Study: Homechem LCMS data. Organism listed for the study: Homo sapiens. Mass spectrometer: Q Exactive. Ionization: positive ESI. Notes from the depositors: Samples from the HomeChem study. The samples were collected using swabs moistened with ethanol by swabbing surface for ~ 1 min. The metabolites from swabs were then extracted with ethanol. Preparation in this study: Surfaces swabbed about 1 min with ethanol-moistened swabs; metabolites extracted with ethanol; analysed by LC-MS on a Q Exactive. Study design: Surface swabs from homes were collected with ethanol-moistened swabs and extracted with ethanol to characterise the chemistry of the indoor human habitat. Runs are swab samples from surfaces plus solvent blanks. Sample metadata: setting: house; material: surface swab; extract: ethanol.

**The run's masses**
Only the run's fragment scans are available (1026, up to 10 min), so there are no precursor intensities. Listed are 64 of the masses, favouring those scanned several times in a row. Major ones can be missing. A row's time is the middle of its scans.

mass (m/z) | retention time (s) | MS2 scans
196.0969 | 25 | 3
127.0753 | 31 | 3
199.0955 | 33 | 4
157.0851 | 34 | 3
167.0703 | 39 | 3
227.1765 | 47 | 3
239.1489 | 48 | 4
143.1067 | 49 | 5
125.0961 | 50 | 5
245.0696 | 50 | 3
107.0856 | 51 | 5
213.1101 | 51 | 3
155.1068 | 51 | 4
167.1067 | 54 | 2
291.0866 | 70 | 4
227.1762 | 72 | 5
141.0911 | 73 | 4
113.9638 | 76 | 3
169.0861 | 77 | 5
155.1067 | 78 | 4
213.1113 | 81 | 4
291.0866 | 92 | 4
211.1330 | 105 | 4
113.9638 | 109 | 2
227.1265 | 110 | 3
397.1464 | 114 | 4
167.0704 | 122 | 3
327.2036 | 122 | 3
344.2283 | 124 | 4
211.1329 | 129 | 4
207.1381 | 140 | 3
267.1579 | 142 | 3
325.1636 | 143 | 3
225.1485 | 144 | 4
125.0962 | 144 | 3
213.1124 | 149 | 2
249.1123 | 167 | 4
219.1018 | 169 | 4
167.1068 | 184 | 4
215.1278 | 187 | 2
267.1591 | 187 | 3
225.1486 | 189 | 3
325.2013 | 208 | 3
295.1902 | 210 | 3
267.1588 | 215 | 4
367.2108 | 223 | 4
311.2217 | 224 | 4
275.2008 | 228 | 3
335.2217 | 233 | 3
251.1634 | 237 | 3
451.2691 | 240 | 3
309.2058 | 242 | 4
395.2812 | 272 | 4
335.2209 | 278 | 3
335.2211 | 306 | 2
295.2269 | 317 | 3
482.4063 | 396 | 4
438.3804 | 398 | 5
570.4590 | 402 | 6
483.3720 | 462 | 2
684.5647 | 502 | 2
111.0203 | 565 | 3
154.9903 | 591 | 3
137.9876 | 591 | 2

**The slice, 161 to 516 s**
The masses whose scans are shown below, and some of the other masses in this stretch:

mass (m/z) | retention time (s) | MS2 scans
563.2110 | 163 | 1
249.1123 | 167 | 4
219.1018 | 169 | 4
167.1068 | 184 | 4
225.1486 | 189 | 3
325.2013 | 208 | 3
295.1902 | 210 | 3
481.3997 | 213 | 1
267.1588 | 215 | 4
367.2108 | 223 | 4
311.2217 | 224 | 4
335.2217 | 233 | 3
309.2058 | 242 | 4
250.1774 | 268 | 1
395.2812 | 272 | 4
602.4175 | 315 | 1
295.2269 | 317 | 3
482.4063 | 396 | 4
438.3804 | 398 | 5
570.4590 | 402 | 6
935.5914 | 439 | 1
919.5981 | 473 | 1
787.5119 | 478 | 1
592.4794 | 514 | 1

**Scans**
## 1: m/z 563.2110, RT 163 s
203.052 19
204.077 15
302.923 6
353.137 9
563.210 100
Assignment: Ion formula probably C26H36NaO12+.
Peak formulas, by exact mass: 563.210 C26H36NaO12+ precursor; 353.137 C19H22NaO5+; 204.077 C10H13NaO3+•; 203.052 C6H12NaO6+

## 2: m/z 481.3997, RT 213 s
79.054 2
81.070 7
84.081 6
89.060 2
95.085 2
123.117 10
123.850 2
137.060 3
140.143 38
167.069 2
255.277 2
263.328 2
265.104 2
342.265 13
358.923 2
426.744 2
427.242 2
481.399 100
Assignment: Likely Bis(2,2,6,6-tetramethyl-4-piperidyl)sebacate, CC1(C)CC(OC(=O)CCCCCCCCC(=O)OC2CC(C)(C)NC(C)(C)C2)CC(C)(C)N1 (C28H52N2O4, [M+H]+). Likely class: Fatty Acyls.
Peak formulas, by exact mass: 481.399 C28H53N2O4+ precursor; 342.265 C19H36NO4+ (piece *OC(=O)CCCCCCCCC(=O)OC1CC(C)(C)NC(C)(C)C1); 140.143 C9H18N+ (piece *C1CC(C)(C)NC(C)(C)C1); 137.060 C8H9O2+; 123.117 C9H15+; 95.085 C7H11+; 84.081 C5H10N+ tetrahydropyridinium (piperidine type); 81.070 C6H9+; 79.054 C6H7+
Chance of each structure for C28H52N2O4 [M+H]+: Bis(2,2,6,6-tetramethyl-4-piperidyl)sebacate, CC1(C)CC(OC(=O)CCCCCCCCC(=O)OC2CC(C)(C)NC(C)(C)C2)CC(C)(C)N1, p=79%; none of these, p=21%

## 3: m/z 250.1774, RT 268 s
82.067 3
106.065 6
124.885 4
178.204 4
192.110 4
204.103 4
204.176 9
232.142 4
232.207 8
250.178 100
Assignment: The ion is C13H25NNaO2+. This ion alone may not settle the call.

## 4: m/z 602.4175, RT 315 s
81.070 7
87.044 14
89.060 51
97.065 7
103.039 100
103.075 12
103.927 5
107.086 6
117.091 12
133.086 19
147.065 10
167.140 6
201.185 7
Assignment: Small ions: 133.086 C6H13O3+, 117.091 C6H13O2+, 107.086 C8H11+, 103.075 C5H11O2+, 103.039 C4H7O3+, 97.065 C6H9O+, 89.060 C4H9O2+, 87.044 C4H7O2+, 81.070 C6H9+. Commonly read as 133.086 (polyethylene glycol unit), 89.060 (polyethylene glycol unit), though other structures fit. Tentative formulas, best first: C32H61NO7P+, score 0.40.

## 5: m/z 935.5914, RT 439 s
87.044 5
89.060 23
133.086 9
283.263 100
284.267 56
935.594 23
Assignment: Small ions: 133.086 C6H13O3+, 89.060 C4H9O2+, 87.044 C4H7O2+. Commonly read as 89.060 (polyethylene glycol unit), though other structures fit.

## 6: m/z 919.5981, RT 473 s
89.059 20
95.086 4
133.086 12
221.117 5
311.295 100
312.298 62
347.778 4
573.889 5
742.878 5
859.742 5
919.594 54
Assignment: Small ions: 133.086 C6H13O3+, 89.059 C4H9O2+. Commonly read as 89.059 (polyethylene glycol unit), though other structures fit.

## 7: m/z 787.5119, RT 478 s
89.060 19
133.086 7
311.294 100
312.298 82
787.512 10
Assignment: Small ions: 133.086 C6H13O3+, 89.060 C4H9O2+. Commonly read as 89.060 (polyethylene glycol unit), though other structures fit.

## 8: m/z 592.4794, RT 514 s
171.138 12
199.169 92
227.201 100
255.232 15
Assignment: Ion C32H66NO8+, likely [M+NH4]+ of C32H62O8; structure open. A better scan would help confirm this.
Peak formulas, by exact mass: 255.232 C16H31O2+; 227.201 C14H27O2+; 199.169 C12H23O2+; 171.138 C10H19O2+
Chance of each structure for C32H62O8 [M+NH4]+: CCCCCCCCCCCCCC(=O)OCCOCCOCCOCCOCCOC(=O)CCCCCCC (in silico), p=16%; CCCCCCCCCCCC(=O)OCCOCCOCCOCCOCCOC(=O)CCCCCCCCC, p=3%; none of these, p=81%

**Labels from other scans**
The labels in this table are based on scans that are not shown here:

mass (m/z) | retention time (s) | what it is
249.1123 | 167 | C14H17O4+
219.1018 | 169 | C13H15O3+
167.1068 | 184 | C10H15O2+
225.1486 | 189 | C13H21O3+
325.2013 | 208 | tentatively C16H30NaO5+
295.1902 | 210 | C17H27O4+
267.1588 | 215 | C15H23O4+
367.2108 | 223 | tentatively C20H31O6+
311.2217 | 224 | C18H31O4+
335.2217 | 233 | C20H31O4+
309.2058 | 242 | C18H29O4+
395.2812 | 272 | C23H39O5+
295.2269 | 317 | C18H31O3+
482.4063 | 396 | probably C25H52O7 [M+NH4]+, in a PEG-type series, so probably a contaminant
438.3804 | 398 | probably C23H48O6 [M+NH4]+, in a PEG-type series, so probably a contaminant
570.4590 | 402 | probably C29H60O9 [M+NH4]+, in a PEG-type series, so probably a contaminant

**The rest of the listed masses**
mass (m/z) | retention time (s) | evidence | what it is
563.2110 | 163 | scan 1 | tentatively C26H36NaO12+
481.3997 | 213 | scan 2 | likely Bis(2,2,6,6-tetramethyl-4-piperidyl)sebacate, C28H52N2O4 [M+H]+, usually a lab contaminant
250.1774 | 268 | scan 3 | probably C13H25NNaO2+
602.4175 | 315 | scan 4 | not assigned
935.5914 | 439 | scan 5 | not assigned
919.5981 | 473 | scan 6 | not assigned
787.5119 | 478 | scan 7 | not assigned
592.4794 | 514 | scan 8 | probably C32H62O8 [M+NH4]+